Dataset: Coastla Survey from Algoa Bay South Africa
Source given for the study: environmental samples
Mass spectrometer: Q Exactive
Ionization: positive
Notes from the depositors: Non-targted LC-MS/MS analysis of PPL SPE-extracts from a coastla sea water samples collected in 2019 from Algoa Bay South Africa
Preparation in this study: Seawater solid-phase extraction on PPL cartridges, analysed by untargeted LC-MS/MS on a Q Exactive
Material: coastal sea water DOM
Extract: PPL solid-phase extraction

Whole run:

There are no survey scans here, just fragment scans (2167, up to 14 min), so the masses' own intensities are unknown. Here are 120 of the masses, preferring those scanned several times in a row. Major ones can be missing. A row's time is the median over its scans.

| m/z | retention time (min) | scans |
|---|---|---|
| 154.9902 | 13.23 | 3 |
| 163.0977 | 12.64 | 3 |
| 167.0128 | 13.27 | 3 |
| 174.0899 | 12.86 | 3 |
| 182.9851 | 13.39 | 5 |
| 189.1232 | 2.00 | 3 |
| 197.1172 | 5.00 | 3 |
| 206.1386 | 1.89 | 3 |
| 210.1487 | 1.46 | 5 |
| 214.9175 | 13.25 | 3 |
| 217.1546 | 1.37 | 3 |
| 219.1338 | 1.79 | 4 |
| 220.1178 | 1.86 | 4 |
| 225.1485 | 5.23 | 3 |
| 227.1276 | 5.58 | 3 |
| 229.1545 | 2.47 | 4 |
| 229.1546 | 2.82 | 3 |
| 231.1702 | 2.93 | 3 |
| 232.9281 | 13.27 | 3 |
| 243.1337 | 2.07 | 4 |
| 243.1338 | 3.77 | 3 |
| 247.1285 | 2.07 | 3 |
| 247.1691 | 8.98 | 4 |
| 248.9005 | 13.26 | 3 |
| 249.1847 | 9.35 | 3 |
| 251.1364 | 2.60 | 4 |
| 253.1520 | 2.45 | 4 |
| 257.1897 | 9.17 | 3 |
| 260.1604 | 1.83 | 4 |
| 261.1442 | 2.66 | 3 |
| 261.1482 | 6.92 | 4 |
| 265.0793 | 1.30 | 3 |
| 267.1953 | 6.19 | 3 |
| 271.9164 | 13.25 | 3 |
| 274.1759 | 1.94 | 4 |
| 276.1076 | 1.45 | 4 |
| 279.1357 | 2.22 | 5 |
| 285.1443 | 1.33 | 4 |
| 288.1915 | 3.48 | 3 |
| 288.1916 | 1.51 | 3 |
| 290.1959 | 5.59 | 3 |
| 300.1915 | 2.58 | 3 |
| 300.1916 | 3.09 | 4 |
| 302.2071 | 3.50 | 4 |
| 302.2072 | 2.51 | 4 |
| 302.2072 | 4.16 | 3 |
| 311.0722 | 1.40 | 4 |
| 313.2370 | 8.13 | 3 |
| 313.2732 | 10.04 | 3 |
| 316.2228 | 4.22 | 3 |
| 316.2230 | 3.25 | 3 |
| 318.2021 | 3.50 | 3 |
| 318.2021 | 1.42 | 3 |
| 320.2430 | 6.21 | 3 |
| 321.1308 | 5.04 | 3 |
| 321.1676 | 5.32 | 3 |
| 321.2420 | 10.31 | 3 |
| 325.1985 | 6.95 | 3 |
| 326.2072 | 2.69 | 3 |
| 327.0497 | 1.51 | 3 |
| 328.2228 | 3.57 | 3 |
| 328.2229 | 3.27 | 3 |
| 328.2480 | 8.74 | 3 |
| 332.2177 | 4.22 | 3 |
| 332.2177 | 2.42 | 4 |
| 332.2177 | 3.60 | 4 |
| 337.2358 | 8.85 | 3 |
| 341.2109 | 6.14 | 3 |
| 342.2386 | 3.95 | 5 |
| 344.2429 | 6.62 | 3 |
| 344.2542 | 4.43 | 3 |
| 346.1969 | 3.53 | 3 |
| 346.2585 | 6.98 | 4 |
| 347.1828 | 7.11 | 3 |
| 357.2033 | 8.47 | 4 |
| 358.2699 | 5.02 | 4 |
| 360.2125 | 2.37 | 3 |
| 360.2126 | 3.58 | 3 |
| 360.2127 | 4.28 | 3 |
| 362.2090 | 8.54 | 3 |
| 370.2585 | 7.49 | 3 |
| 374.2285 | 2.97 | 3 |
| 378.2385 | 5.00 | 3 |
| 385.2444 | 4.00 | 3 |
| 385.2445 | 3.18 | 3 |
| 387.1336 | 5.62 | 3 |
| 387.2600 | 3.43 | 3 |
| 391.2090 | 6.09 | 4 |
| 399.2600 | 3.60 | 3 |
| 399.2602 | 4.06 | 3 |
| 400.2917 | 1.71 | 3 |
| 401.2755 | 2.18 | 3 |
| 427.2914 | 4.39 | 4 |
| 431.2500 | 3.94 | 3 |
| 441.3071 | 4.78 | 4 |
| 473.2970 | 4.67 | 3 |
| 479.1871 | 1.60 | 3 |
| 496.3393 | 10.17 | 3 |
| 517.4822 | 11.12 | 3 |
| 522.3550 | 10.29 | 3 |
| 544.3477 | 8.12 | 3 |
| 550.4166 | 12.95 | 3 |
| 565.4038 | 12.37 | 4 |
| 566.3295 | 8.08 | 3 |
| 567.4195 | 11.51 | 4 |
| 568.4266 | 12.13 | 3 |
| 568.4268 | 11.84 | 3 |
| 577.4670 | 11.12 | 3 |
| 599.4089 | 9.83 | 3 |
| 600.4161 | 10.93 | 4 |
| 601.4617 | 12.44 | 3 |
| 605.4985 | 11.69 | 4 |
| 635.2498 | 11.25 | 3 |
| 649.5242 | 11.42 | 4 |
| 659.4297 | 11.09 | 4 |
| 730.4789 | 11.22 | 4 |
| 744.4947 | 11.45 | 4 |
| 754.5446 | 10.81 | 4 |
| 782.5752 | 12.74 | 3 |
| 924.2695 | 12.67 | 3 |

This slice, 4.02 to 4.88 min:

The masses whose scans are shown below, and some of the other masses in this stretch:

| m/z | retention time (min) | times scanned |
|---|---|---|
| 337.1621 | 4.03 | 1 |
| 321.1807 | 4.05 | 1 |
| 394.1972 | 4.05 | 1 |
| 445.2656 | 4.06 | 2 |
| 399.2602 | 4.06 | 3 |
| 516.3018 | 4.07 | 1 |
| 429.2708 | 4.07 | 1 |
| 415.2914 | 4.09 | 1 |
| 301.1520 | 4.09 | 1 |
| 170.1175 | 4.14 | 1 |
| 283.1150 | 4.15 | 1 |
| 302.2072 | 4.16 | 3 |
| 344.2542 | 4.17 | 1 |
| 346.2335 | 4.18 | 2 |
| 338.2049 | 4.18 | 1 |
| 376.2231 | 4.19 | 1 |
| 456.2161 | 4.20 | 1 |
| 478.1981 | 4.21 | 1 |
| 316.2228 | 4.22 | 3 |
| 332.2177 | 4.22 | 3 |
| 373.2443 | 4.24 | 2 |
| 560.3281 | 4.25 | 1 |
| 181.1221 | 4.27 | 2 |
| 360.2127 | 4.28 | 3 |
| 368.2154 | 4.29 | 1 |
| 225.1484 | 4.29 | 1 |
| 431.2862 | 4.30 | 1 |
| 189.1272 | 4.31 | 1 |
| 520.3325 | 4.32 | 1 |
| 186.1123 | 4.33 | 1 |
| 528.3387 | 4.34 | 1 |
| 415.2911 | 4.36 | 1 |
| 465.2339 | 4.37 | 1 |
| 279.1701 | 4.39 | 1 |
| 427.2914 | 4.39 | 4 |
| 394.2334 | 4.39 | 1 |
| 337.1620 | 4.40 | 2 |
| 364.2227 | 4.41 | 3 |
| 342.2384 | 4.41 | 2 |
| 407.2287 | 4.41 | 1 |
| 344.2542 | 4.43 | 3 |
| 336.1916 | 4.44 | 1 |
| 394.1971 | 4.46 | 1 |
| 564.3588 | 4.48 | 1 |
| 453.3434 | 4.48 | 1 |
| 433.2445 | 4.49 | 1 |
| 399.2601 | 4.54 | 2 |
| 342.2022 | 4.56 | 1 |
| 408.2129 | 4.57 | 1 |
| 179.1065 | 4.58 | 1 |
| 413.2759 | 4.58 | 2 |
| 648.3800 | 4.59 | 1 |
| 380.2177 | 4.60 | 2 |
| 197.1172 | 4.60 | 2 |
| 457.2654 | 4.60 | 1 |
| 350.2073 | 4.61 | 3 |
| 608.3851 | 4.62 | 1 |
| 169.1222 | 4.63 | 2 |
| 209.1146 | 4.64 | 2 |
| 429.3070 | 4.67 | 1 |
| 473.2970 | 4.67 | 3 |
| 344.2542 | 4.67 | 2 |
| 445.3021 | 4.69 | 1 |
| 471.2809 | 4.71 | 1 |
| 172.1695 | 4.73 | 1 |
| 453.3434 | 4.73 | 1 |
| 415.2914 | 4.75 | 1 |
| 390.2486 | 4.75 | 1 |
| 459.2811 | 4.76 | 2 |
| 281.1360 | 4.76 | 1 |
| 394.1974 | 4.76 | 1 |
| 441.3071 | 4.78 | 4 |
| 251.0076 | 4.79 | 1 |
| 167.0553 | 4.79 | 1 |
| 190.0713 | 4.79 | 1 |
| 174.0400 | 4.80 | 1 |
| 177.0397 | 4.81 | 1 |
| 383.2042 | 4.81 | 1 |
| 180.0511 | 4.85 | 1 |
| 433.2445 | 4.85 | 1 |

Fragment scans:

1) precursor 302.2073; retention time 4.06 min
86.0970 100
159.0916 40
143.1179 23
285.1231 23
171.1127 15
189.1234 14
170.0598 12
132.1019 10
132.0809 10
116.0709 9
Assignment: C14H28N3O4+; most likely C14H27N3O4 as [M+H]+. No structure assigned. Estimated probability 0.98.
Annotated peaks: 86.0970: C5H12N+ | 116.0709: C5H10NO2+ (loss of C9H18N2O2) | 132.0809: C9H10N+ | 132.1019: C6H14NO2+ (loss of C8H14N2O2) | 143.1179: C7H15N2O+ (loss of C7H13NO3) | 159.0916: C10H11N2+ | 171.1127: C8H15N2O2+ (loss of C6H13NO2) | 189.1234: C8H17N2O3+ (loss of C6H11NO)
Candidates for C14H27N3O4 [M+H]+, with the chance of each: CC(C)CC(N)C(=O)NCC(=O)NC(CC(C)C)C(=O)O 0.13 | Leu-Gly-Ile, CCC(C)C(NC(=O)CNC(=O)C(N)CC(C)C)C(=O)O 0.08 | Ile-Gly-Leu, CCC(C)C(N)C(=O)NCC(=O)NC(CC(C)C)C(=O)O 0.07 | Ile-Gly-Ile, CCC(C)C(N)C(=O)NCC(=O)NC(C(=O)O)C(C)CC 0.05 | other 0.67

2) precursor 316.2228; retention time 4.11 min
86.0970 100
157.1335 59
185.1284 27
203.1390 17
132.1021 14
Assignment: C15H30N3O4+; most likely C15H29N3O4 as [M+H]+. No structure assigned. Estimated probability 1.00.
Annotated peaks: 86.0970: C5H12N+ | 132.1021: C6H14NO2+ (loss of C9H16N2O2) | 157.1335: C8H17N2O+ (loss of C7H13NO3) | 185.1284: C9H17N2O2+ (loss of C6H13NO2) | 203.1390: C9H19N2O3+ (loss of C6H11NO)
Candidates for C15H29N3O4 [M+H]+, with the chance of each: Leu-Ala-Leu, CC(C)CC(N)C(=O)NC(C)C(=O)NC(CC(C)C)C(=O)O 0.13 | other 0.87

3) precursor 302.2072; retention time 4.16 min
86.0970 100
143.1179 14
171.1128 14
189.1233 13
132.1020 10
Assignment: C14H28N3O4+; most likely C14H27N3O4 as [M+H]+. No structure assigned. Estimated probability 0.98.
Annotated peaks: 86.0970: C5H12N+ | 132.1020: C6H14NO2+ (loss of C8H14N2O2) | 143.1179: C7H15N2O+ (loss of C7H13NO3) | 171.1128: C8H15N2O2+ (loss of C6H13NO2) | 189.1233: C8H17N2O3+ (loss of C6H11NO)
Candidates for C14H27N3O4 [M+H]+, with the chance of each: CC(C)CC(N)C(=O)NCC(=O)NC(CC(C)C)C(=O)O 0.13 | Leu-Gly-Ile, CCC(C)C(NC(=O)CNC(=O)C(N)CC(C)C)C(=O)O 0.08 | Ile-Gly-Leu, CCC(C)C(N)C(=O)NCC(=O)NC(CC(C)C)C(=O)O 0.07 | Ile-Gly-Ile, CCC(C)C(N)C(=O)NCC(=O)NC(C(=O)O)C(C)CC 0.05 | other 0.67

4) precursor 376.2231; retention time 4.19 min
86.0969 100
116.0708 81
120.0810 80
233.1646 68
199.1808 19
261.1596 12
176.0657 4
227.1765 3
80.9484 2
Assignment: Tentatively Leu-Phe-Pro, CC(C)CC(N)C(=O)NC(Cc1ccccc1)C(=O)N1CCCC1C(=O)O or a related isomer (C20H29N3O4, [M+H]+). Estimated probability 0.52. Likely class: Carboxylic acids and derivatives.
Annotated peaks: 86.0969: C5H12N+ | 116.0708: C5H10NO2+ | 120.0810: C8H10N+ | 199.1808: C11H23N2O+ (loss of C9H7NO3) | 233.1646: C14H21N2O+ (loss of C6H9NO3) | 261.1596: C15H21N2O2+ (loss of C5H9NO2)
Candidates for C20H29N3O4 [M+H]+, with the chance of each: Leu-Phe-Pro, CC(C)CC(N)C(=O)NC(Cc1ccccc1)C(=O)N1CCCC1C(=O)O 0.25 | Ile-Phe-Pro, CCC(C)C(N)C(=O)NC(Cc1ccccc1)C(=O)N1CCCC1C(=O)O 0.09 | Phe-Leu-Pro, CC(C)CC(NC(=O)C(N)Cc1ccccc1)C(=O)N1CCCC1C(=O)O 0.04 | Phe-Ile-Pro, CCC(C)C(NC(=O)C(N)Cc1ccccc1)C(=O)N1CCCC1C(=O)O 0.04 | other 0.58

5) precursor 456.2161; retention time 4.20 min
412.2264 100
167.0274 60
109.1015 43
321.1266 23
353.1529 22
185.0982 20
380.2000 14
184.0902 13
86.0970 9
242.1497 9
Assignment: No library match. Ranked ion formulas (unconfirmed): C21H34N3O6S+, score 0.55. If right, neutral C21H33N3O6S, [M+H]+. Assuming C21H34N3O6S+: fragments: 412.2264 C20H34N3O4S+, 380.2000 C19H30N3O3S+, 353.1529 C17H25N2O4S+, 321.1266 C16H21N2O3S+, 242.1497 C11H20N3O3+, 184.0902 C8H14N3S+, 167.0274 C7H7N2OS+, 109.1015 C8H13+, 86.0970 C5H12N+. Losses from the precursor: CO2 to 412.2264.

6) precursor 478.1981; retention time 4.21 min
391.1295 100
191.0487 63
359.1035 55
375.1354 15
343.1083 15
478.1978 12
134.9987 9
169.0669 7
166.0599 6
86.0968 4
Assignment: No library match. Ranked ion formulas (unconfirmed): C21H33N3NaO6S+, score 0.13.

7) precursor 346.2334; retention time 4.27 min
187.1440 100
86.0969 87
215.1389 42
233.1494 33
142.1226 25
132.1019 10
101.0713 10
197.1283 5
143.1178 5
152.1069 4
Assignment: C16H32N3O5+; most likely C16H31N3O5 as [M+H]+. No structure assigned. Estimated probability 0.97. Likely class: Polypeptides.
Annotated peaks: 86.0969: C5H12N+ | 101.0713: C4H9N2O+ | 132.1019: C6H14NO2+ | 142.1226: C8H16NO+ | 143.1178: C7H15N2O+ | 152.1069: C9H14NO+ (loss of C7H18N2O4) | 187.1440: C9H19N2O2+ (loss of C7H13NO3) | 197.1283: C10H17N2O2+ (loss of C6H15NO3) | 215.1389: C10H19N2O3+ (loss of C6H13NO2) | 233.1494: C10H21N2O4+ (loss of C6H11NO)
Candidates for C16H31N3O5 [M+H]+, with the chance of each: Thr-Ile-Ile, CCC(C)C(NC(=O)C(NC(=O)C(N)C(C)O)C(C)CC)C(=O)O 0.13 | Thr-Ile-Leu, CCC(C)C(NC(=O)C(N)C(C)O)C(=O)NC(CC(C)C)C(=O)O 0.07 | Thr-Leu-Ile, CCC(C)C(NC(=O)C(CC(C)C)NC(=O)C(N)C(C)O)C(=O)O 0.05 | other 0.75

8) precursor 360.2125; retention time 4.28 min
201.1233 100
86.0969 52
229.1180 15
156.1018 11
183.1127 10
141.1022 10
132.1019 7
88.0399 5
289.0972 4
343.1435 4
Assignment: C16H30N3O6+; most likely C16H29N3O6 as [M+H]+. No structure assigned. Estimated probability 0.97.
Annotated peaks: 86.0969: C5H12N+ | 88.0399: C3H6NO2+ | 132.1019: C6H14NO2+ | 141.1022: C7H13N2O+ | 156.1018: C8H14NO2+ | 183.1127: C9H15N2O2+ (loss of C7H15NO4) | 201.1233: C9H17N2O3+ (loss of C7H13NO3) | 229.1180: C10H17N2O4+ (loss of C6H13NO2)
Candidates for C16H29N3O6 [M+H]+, with the chance of each: Ile-Asp-Ile, CCC(C)C(N)C(=O)NC(CC(=O)O)C(=O)NC(C(=O)O)C(C)CC 0.13 | Leu-Asp-Ile, CCC(C)C(NC(=O)C(CC(=O)O)NC(=O)C(N)CC(C)C)C(=O)O 0.08 | Ile-Asp-Leu, CCC(C)C(N)C(=O)NC(CC(=O)O)C(=O)NC(CC(C)C)C(=O)O 0.06 | Leu-Asp-Leu, CC(C)CC(N)C(=O)NC(CC(=O)O)C(=O)NC(CC(C)C)C(=O)O 0.06 | other 0.67

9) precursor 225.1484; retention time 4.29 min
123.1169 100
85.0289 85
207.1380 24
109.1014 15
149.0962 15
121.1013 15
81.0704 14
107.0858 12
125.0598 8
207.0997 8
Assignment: C13H21O3+; most likely C13H20O3 as [M+H]+. No structure assigned. Estimated probability 0.92.
Annotated peaks: 81.0704: C6H9+ (loss of C7H12O3) | 85.0289: C4H5O2+ (loss of C9H16O) | 107.0858: C8H11+ (loss of C5H10O3) | 109.1014: C8H13+ (loss of C5H8O3) | 123.1169: C9H15+ (loss of C4H6O3) | 125.0598: C7H9O2+ (loss of C6H12O) | 149.0962: C10H13O+ (loss of C3H8O2) | 207.1380: C13H19O2+ (loss of H2O)

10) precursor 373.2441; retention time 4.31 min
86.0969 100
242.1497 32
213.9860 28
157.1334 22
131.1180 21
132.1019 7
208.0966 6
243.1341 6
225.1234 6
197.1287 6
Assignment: Tentatively Gln-Leu-Ile, CCC(C)C(NC(=O)C(CC(C)C)NC(=O)C(N)CCC(N)=O)C(=O)O or a related isomer (C17H32N4O5, [M+H]+). Estimated probability 0.51.
Annotated peaks: 86.0969: C5H12N+ | 131.1180: C6H15N2O+ | 132.1019: C6H14NO2+ | 157.1334: C8H17N2O+ | 197.1287: C10H17N2O2+ (loss of C7H16N2O3) | 225.1234: C11H17N2O3+ (loss of C6H16N2O2) | 242.1497: C11H20N3O3+ (loss of C6H13NO2) | 243.1341: C11H19N2O4+ (loss of C6H14N2O)

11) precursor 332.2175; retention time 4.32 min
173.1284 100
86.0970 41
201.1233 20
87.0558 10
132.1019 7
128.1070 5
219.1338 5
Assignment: C15H30N3O5+; most likely C15H29N3O5 as [M+H]+. No structure assigned. Estimated probability 1.00. Likely class: Carboxylic acids and derivatives.
Annotated peaks: 86.0970: C5H12N+ | 87.0558: C3H7N2O+ | 128.1070: C7H14NO+ | 132.1019: C6H14NO2+ | 173.1284: C8H17N2O2+ (loss of C7H13NO3) | 201.1233: C9H17N2O3+ (loss of C6H13NO2) | 219.1338: C9H19N2O4+ (loss of C6H11NO)
Candidates for C15H29N3O5 [M+H]+, with the chance of each: Ser-Ile-Ile, CCC(C)C(NC(=O)C(NC(=O)C(N)CO)C(C)CC)C(=O)O 0.16 | Ser-Ile-Leu, CCC(C)C(NC(=O)C(N)CO)C(=O)NC(CC(C)C)C(=O)O 0.10 | Ser-Leu-Leu, CC(C)CC(NC(=O)C(CC(C)C)NC(=O)C(N)CO)C(=O)O 0.04 | Ser-Leu-Ile, CCC(C)C(NC(=O)C(CC(C)C)NC(=O)C(N)CO)C(=O)O 0.04 | other 0.66

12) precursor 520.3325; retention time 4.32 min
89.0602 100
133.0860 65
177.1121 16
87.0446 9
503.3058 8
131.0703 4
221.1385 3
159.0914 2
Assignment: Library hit: undecaethylene glycol; C22H46O12; [M+NH4]+; C(COCCOCCOCCOCCOCCOCCOCCO)OCCOCCOCCO. Stereochemistry is not determined. Belongs to Organic oxygen compounds > Organooxygen compounds.
Annotated peaks: 87.0446: C4H7O2+ | 89.0602: C4H9O2+ (piece *CCOCCO) | 131.0703: C6H11O3+ | 133.0860: C6H13O3+ (piece *CCOCCOCCO) | 177.1121: C8H17O4+ (piece *CCOCCOCCOCCO) | 221.1385: C10H21O5+ (piece *CCOCCOCCOCCOCCO) | 503.3058: C22H47O12+ (loss of NH3)

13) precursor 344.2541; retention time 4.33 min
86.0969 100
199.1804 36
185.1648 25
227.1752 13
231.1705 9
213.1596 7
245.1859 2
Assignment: Tentatively Val-Leu-Ile, CCC(C)C(NC(=O)C(CC(C)C)NC(=O)C(N)C(C)C)C(=O)O or a related isomer (C17H33N3O4, [M+H]+). Estimated probability 0.51. Likely class: Polypeptides.
Annotated peaks: 86.0969: C5H12N+ | 185.1648: C10H21N2O+ (loss of C7H13NO3) | 199.1804: C11H23N2O+ (loss of C6H11NO3) | 213.1596: C11H21N2O2+ (loss of C6H13NO2) | 227.1752: C12H23N2O2+ (loss of C5H11NO2) | 231.1705: C11H23N2O3+ (loss of C6H11NO)

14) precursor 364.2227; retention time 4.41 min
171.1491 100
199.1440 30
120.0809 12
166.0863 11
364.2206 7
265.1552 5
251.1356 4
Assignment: [M+H]+ of C19H29N3O4; probably Val-Val-Phe, CC(C)C(N)C(=O)NC(C(=O)NC(Cc1ccccc1)C(=O)O)C(C)C or a near isomer. Estimated probability 0.75. Likely class: Polypeptides.
Annotated peaks: 120.0809: C8H10N+ | 166.0863: C9H12NO2+ (loss of C10H18N2O2) | 171.1491: C9H19N2O+ (loss of C10H11NO3) | 199.1440: C10H19N2O2+ (loss of C9H11NO2) | 265.1552: C14H21N2O3+ (loss of C5H9NO) | 364.2206: C19H30N3O4+ precursor

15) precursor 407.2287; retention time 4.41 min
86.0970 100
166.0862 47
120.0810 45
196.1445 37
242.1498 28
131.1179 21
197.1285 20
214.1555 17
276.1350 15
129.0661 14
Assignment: Tentatively Gln-Leu-Phe, CC(C)CC(NC(=O)C(N)CCC(N)=O)C(=O)NC(Cc1ccccc1)C(=O)O or a related isomer (C20H30N4O5, [M+H]+). Estimated probability 0.52. Likely class: Polypeptides.
Annotated peaks: 86.0970: C5H12N+ | 120.0810: C8H10N+ | 129.0661: C5H9N2O2+ | 131.1179: C6H15N2O+ | 166.0862: C9H12NO2+ | 196.1445: C10H18N3O+ | 197.1285: C10H17N2O2+ | 214.1555: C10H20N3O2+ (loss of C10H11NO3) | 242.1498: C11H20N3O3+ (loss of C9H11NO2) | 276.1350: C14H18N3O3+ (loss of C6H13NO2)
Candidates for C20H30N4O5 [M+H]+, with the chance of each: Gln-Leu-Phe, CC(C)CC(NC(=O)C(N)CCC(N)=O)C(=O)NC(Cc1ccccc1)C(=O)O 0.43 | Gln-Ile-Phe, CCC(C)C(NC(=O)C(N)CCC(N)=O)C(=O)NC(Cc1ccccc1)C(=O)O 0.12 | other 0.45

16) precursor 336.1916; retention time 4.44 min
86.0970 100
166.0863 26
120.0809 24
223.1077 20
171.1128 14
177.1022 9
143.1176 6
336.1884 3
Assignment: Tentatively Ile-Gly-Phe, CCC(C)C(N)C(=O)NCC(=O)NC(Cc1ccccc1)C(=O)O or a related isomer (C17H25N3O4, [M+H]+). Estimated probability 0.60. Likely class: Polypeptides.
Annotated peaks: 86.0970: C5H12N+ | 120.0809: C8H10N+ | 143.1176: C7H15N2O+ (loss of C10H11NO3) | 166.0863: C9H12NO2+ (loss of C8H14N2O2) | 171.1128: C8H15N2O2+ (loss of C9H11NO2) | 177.1022: C10H13N2O+ (loss of C7H13NO3) | 223.1077: C11H15N2O3+ (loss of C6H11NO) | 336.1884: C17H26N3O4+ precursor

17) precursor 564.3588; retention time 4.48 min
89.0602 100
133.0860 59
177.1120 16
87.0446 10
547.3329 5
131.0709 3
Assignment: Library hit: dodecaethylene glycol; C24H50O13; [M+NH4]+; C(COCCOCCO)OCCOCCOCCOCCOCCOCCOCCOCCOCCO. (Organic oxygen compounds > Organooxygen compounds).
Annotated peaks: 87.0446: C4H7O2+ | 89.0602: C4H9O2+ (piece *CCOCCO) | 131.0709: C6H11O3+ | 133.0860: C6H13O3+ (piece *CCOCCOCCO) | 177.1120: C8H17O4+ (piece *CCOCCOCCOCCO) | 547.3329: C24H51O13+ (loss of NH3)

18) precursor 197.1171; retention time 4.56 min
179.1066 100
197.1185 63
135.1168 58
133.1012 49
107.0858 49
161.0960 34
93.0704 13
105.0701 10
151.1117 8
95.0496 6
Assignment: Neutral formula C11H16O3 ([M+H]+); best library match Loliolide, SMILES CC1(C)CC(O)CC2(C)OC(=O)C=C12. (Organoheterocyclic compounds / Benzofurans).
Annotated peaks: 93.0704: C7H9+ (loss of C4H8O3) | 95.0496: C6H7O+ (loss of C5H10O2) | 105.0701: C8H9+ (loss of C3H8O3) | 107.0858: C8H11+ (loss of C3H6O3) | 133.1012: C10H13+ (loss of CH2O2 + H2O) | 135.1168: C10H15+ (loss of CH2O3) | 151.1117: C10H15O+ (loss of CH2O2) | 161.0960: C11H13O+ (loss of 2 H2O) | 179.1066: C11H15O2+ (loss of H2O) | 197.1185: C11H17O3+ precursor

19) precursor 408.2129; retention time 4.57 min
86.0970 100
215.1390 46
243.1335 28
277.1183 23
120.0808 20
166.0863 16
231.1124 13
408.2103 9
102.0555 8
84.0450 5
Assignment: Tentatively Ile-Glu-Phe, CCC(C)C(N)C(=O)NC(CCC(=O)O)C(=O)NC(Cc1ccccc1)C(=O)O or a related isomer (C20H29N3O6, [M+H]+). Estimated probability 0.53.
Annotated peaks: 84.0450: C4H6NO+ | 86.0970: C5H12N+ | 102.0555: C4H8NO2+ | 120.0808: C8H10N+ | 166.0863: C9H12NO2+ | 215.1390: C10H19N2O3+ (loss of C10H11NO3) | 231.1124: C13H15N2O2+ (loss of C7H15NO4) | 243.1335: C11H19N2O4+ (loss of C9H11NO2) | 277.1183: C14H17N2O4+ (loss of C6H13NO2) | 408.2103: C20H30N3O6+ precursor
Candidates for C20H29N3O6 [M+H]+, with the chance of each: Ile-Glu-Phe, CCC(C)C(N)C(=O)NC(CCC(=O)O)C(=O)NC(Cc1ccccc1)C(=O)O 0.34 | Leu-Glu-Phe, CC(C)CC(N)C(=O)NC(CCC(=O)O)C(=O)NC(Cc1ccccc1)C(=O)O 0.09 | Glu-Ile-Phe, CCC(C)C(NC(=O)C(N)CCC(=O)O)C(=O)NC(Cc1ccccc1)C(=O)O 0.04 | other 0.53

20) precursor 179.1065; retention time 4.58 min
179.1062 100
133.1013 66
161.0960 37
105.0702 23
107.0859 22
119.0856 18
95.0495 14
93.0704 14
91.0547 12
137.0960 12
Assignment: Appears at about the same time as scan 18, and together they fit one molecule, C11H16O3, as [M+H]+ there and [M+H-H2O]+ here. The ion is then C11H15O2+.
Annotated peaks: 91.0547: C7H7+ (loss of C4H8O2) | 93.0704: C7H9+ (loss of C4H6O2) | 95.0495: C6H7O+ (loss of C5H8O) | 105.0702: C8H9+ (loss of C3H6O2) | 107.0859: C8H11+ (loss of C3H4O2) | 119.0856: C9H11+ (loss of C2H4O2) | 133.1013: C10H13+ (loss of CH2O2) | 137.0960: C9H13O+ (loss of C2H2O) | 161.0960: C11H13O+ (loss of H2O) | 179.1062: C11H15O2+ precursor

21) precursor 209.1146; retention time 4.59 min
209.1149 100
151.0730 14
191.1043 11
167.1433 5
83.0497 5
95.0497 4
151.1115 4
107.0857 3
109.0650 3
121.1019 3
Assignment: C10H18NaO3+; most likely C10H18O3 as [M+Na]+. No structure assigned. Estimated probability 0.84.
Annotated peaks: 83.0497: C5H7O+ (loss of C5H11NaO2) | 95.0497: C6H7O+ | 107.0857: C8H11+ | 109.0650: C7H9O+ | 151.0730: C7H12NaO2+ (loss of C3H6O) | 151.1115: C10H15O+ | 191.1043: C10H16NaO2+ (loss of H2O) | 209.1149: C10H18NaO3+ precursor

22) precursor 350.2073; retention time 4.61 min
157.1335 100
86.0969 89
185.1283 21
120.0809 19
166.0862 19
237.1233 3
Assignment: [M+H]+ of C18H27N3O4; probably Ile-Ala-Phe, CCC(C)C(N)C(=O)NC(C)C(=O)NC(Cc1ccccc1)C(=O)O or a near isomer. Estimated probability 0.73. Likely class: Polypeptides.
Annotated peaks: 86.0969: C5H12N+ | 120.0809: C8H10N+ | 157.1335: C8H17N2O+ (loss of C10H11NO3) | 166.0862: C9H12NO2+ (loss of C9H16N2O2) | 185.1283: C9H17N2O2+ (loss of C9H11NO2)

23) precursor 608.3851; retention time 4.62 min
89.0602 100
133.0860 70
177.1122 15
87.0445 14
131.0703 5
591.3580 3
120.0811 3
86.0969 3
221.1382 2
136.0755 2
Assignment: Formula C26H54O14, ion [M+NH4]+. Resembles HO-PEG13-OH (OCCOCCOCCOCCOCCOCCOCCOCCOCCOCCOCCOCCOCCO) but not peak for peak; possibly an isomer.
Annotated peaks: 87.0445: C4H7O2+ | 89.0602: C4H9O2+ | 133.0860: C6H13O3+ | 177.1122: C8H17O4+ | 221.1382: C10H21O5+

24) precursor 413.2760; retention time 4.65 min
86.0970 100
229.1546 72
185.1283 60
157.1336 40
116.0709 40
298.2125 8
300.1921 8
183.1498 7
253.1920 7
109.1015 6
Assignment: Tentatively CCC(C)C(N)C(=O)NC(CC(C)C)C(=O)NC(C)C(=O)N1CCCC1C(=O)O or a related isomer (C20H36N4O5, [M+H]+). Estimated probability 0.52. Likely class: Polypeptides.
Annotated peaks: 86.0970: C5H12N+ | 109.1015: C8H13+ | 116.0709: C5H10NO2+ | 157.1336: C8H17N2O+ | 183.1498: C10H19N2O+ | 185.1283: C9H17N2O2+ | 229.1546: C11H21N2O3+ (loss of C9H16N2O2) | 253.1920: C14H25N2O2+ (loss of C6H12N2O3) | 298.2125: C15H28N3O3+ (loss of C5H9NO2) | 300.1921: C14H26N3O4+ (loss of C6H11NO)

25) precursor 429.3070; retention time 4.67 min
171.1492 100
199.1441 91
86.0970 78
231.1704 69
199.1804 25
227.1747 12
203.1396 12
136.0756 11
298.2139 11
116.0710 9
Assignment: C21H41N4O5+; most likely C21H40N4O5 as [M+H]+. No structure assigned. Estimated probability 0.90.
Annotated peaks: 86.0970: C5H12N+ | 116.0710: C5H10NO2+ | 136.0756: C8H10NO+ | 171.1492: C9H19N2O+ | 199.1441: C10H19N2O2+ | 199.1804: C11H23N2O+ | 203.1396: C9H19N2O3+ | 231.1704: C11H23N2O3+ (loss of C10H18N2O2)

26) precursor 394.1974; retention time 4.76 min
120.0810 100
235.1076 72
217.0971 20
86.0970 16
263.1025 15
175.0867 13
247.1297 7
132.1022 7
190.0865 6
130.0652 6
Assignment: C19H28N3O6+; most likely C19H27N3O6 as [M+H]+. No structure assigned. Estimated probability 0.99. Likely class: Polypeptides.
Annotated peaks: 86.0970: C5H12N+ | 120.0810: C8H10N+ | 130.0652: C9H8N+ | 132.1022: C6H14NO2+ | 175.0867: C10H11N2O+ | 190.0865: C11H12NO2+ | 217.0971: C12H13N2O2+ (loss of C7H15NO4) | 235.1076: C12H15N2O3+ (loss of C7H13NO3) | 247.1297: C10H19N2O5+ (loss of C9H9NO) | 263.1025: C13H15N2O4+ (loss of C6H13NO2)

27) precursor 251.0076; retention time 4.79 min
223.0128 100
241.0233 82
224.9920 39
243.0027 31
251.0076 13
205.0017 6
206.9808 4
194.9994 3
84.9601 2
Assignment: Likely metal adduct ion. Estimated probability 0.61.

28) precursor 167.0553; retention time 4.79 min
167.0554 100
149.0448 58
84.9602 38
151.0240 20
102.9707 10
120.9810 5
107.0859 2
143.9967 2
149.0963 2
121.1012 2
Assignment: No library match. No confident formula. Losses from the precursor: H2O to 149.0448. Low-mass fragments fit 149.0448 C5H9O5+.

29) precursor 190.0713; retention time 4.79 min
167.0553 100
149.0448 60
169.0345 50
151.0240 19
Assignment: Likely siloxane background ion. Estimated probability 0.95.

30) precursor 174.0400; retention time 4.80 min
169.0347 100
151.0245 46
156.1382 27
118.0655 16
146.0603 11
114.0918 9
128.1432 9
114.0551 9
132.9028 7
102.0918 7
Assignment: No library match. No confident formula. Low-mass fragments fit 114.0551 C5H8NO2+.

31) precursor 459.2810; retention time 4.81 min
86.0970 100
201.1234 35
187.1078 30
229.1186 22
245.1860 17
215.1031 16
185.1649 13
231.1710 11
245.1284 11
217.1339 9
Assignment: Tentatively CCC(C)C(N)C(=O)NC(CC(C)C)C(=O)NC(CC(=O)O)C(=O)NC(C(=O)O)C(C)C or a related isomer (C21H38N4O7, [M+H]+). Estimated probability 0.52. Likely class: Polypeptides.
Annotated peaks: 86.0970: C5H12N+ | 185.1649: C10H21N2O+ | 187.1078: C8H15N2O3+ | 201.1234: C9H17N2O3+ | 215.1031: C9H15N2O4+ | 217.1339: C13H17N2O+ | 229.1186: C10H17N2O4+ | 231.1710: C11H23N2O3+ | 245.1284: C14H17N2O2+ | 245.1860: C12H25N2O3+

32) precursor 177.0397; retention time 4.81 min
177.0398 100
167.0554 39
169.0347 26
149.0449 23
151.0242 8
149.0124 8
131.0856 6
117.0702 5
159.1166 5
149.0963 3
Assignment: Likely siloxane background ion. Estimated probability 0.95.

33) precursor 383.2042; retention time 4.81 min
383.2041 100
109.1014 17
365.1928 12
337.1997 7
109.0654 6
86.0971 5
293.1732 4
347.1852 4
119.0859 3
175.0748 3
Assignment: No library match. No confident formula. Losses from the precursor: CH2O2 to 337.1997. Low-mass fragments fit 119.0859 C9H11+, 109.1014 C8H13+, 109.0654 C7H9O+.

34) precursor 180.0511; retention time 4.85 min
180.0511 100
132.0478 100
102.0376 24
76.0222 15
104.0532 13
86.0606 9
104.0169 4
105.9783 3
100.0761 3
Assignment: Tentative composition C6H14NOS2+. Estimated probability 0.74.
Annotated peaks: 76.0222: C2H6NS+ (loss of C4H8OS) | 86.0606: C4H8NO+ (loss of C2H6S2) | 102.0376: C4H8NS+ (loss of C2H6OS) | 104.0532: C4H10NS+ (loss of C2H4OS) | 132.0478: C5H10NOS+ (loss of CH4S) | 180.0511: C6H14NOS2+ precursor
Candidates for C6H13NOS2 [M+H]+, with the chance of each: N-ethyl-N-[methylsulfanyl(sulfinyl)methyl]ethanamine, CCN(CC)C(SC)=S=O 0.19 | other 0.81

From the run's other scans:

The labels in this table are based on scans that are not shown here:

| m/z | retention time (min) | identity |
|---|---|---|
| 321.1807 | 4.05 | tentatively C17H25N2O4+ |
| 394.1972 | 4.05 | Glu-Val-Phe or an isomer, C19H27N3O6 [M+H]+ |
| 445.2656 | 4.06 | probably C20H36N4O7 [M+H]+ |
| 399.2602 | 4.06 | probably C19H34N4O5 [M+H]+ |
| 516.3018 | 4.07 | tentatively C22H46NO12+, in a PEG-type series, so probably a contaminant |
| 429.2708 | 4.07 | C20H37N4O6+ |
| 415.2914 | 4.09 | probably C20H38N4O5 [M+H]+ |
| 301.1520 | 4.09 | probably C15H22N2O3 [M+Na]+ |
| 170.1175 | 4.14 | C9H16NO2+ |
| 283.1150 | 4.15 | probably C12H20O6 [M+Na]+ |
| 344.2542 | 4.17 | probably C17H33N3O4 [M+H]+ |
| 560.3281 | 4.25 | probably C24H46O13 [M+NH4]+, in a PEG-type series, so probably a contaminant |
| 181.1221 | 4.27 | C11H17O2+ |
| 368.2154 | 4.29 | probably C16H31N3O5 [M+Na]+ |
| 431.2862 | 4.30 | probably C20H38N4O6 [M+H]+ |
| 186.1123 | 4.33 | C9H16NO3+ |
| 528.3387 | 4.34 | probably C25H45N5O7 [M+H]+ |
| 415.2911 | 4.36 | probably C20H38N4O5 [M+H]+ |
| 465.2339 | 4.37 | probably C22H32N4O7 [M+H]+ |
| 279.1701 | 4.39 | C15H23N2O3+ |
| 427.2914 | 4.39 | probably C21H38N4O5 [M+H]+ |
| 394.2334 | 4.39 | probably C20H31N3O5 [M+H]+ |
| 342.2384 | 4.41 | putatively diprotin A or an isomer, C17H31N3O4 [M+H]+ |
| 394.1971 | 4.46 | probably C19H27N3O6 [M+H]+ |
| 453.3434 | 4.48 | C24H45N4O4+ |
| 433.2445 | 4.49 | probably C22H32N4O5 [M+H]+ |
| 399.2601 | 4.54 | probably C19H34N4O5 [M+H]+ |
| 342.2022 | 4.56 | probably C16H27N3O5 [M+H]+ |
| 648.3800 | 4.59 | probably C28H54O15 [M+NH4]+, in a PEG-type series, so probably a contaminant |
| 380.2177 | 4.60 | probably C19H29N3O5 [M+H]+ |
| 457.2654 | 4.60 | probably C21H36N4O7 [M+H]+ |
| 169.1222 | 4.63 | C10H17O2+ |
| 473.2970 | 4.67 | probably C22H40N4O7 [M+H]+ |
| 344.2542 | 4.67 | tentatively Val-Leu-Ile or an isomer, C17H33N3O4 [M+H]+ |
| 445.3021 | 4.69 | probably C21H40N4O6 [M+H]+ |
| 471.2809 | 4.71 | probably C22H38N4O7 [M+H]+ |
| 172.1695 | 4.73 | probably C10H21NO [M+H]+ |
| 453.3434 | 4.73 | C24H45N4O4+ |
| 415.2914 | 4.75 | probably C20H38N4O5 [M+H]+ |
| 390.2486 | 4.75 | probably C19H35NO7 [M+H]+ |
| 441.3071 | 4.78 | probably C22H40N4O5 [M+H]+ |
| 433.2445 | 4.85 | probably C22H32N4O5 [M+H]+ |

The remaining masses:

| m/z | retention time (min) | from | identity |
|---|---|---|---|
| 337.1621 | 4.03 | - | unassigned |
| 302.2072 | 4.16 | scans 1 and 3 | probably C14H27N3O4 [M+H]+ |
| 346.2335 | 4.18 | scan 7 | probably C16H31N3O5 [M+H]+ |
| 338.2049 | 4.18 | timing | probably [M+Na]+ of the molecule that gives 316.2228 (C15H29N3O4) |
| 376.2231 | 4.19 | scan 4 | tentatively Leu-Phe-Pro or an isomer, C20H29N3O4 [M+H]+ |
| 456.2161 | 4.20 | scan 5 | unassigned |
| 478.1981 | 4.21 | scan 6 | unassigned |
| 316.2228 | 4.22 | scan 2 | probably C15H29N3O4 [M+H]+ |
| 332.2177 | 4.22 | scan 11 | probably C15H29N3O5 [M+H]+ |
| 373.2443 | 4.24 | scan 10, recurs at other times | tentatively Gln-Leu-Ile or an isomer, C17H32N4O5 [M+H]+ (perhaps background, or a peak's tail) |
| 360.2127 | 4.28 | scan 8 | probably C16H29N3O6 [M+H]+ |
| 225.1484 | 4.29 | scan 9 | probably C13H20O3 [M+H]+ |
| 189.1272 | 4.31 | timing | probably [M+H-2H2O]+ of the molecule that gives 225.1484 (C13H20O3) |
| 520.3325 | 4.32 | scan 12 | putatively undecaethylene glycol, C22H46O12 [M+NH4]+, usually a lab contaminant |
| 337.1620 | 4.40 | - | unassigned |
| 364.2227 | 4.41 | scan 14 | likely Val-Val-Phe or an isomer, C19H29N3O4 [M+H]+ |
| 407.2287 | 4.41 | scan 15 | tentatively Gln-Leu-Phe or an isomer, C20H30N4O5 [M+H]+ |
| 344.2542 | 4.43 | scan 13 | tentatively Val-Leu-Ile or an isomer, C17H33N3O4 [M+H]+ |
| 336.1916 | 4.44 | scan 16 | tentatively Ile-Gly-Phe or an isomer, C17H25N3O4 [M+H]+ |
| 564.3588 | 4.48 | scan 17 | putatively dodecaethylene glycol, C24H50O13 [M+NH4]+, usually a lab contaminant |
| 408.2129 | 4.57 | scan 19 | tentatively Ile-Glu-Phe or an isomer, C20H29N3O6 [M+H]+ |
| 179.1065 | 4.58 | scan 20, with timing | probably [M+H-H2O]+ of the molecule that gives 197.1172 (putatively Loliolide) |
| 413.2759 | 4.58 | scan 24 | tentatively CCC(C)C(N)C(=O)NC(CC(C)C)C(=O)NC(C)C(=O)N1CCCC1C(=O)O or an isomer, C20H36N4O5 [M+H]+ |
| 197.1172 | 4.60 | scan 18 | putatively Loliolide, C11H16O3 [M+H]+ |
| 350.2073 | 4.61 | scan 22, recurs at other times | likely Ile-Ala-Phe or an isomer, C18H27N3O4 [M+H]+ (perhaps background, or a peak's tail) |
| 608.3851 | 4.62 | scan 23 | tentatively HO-PEG13-OH or an isomer, C26H54O14 [M+NH4]+, usually a lab contaminant |
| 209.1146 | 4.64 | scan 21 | probably C10H18O3 [M+Na]+ |
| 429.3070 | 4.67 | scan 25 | probably C21H40N4O5 [M+H]+ |
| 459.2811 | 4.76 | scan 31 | tentatively CCC(C)C(N)C(=O)NC(CC(C)C)C(=O)NC(CC(=O)O)C(=O)NC(C(=O)O)C(C)C or an isomer, C21H38N4O7 [M+H]+ |
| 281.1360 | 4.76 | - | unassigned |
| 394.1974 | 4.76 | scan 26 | probably C19H27N3O6 [M+H]+ |
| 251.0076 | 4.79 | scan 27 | probably a metal adduct ion |
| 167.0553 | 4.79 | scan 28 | unassigned |
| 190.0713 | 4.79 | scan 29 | probably a siloxane background ion |
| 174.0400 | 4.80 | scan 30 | unassigned |
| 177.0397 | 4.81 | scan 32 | probably a siloxane background ion |
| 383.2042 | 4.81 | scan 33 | unassigned |
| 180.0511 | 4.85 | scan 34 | tentatively C6H14NOS2+ |

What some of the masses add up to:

- At 4.22 min, 2 masses probably come from one molecule, C15H29N3O4: 316.2228 [M+H]+ and 338.2049 [M+Na]+.
- At 4.29 min, 2 masses probably come from one molecule, C13H20O3: 225.1484 [M+H]+ and 189.1272 [M+H-2H2O]+.
- At 4.60 min, 2 masses probably come from one molecule, putatively Loliolide (C11H16O3): 197.1172 [M+H]+ and 179.1065 [M+H-H2O]+.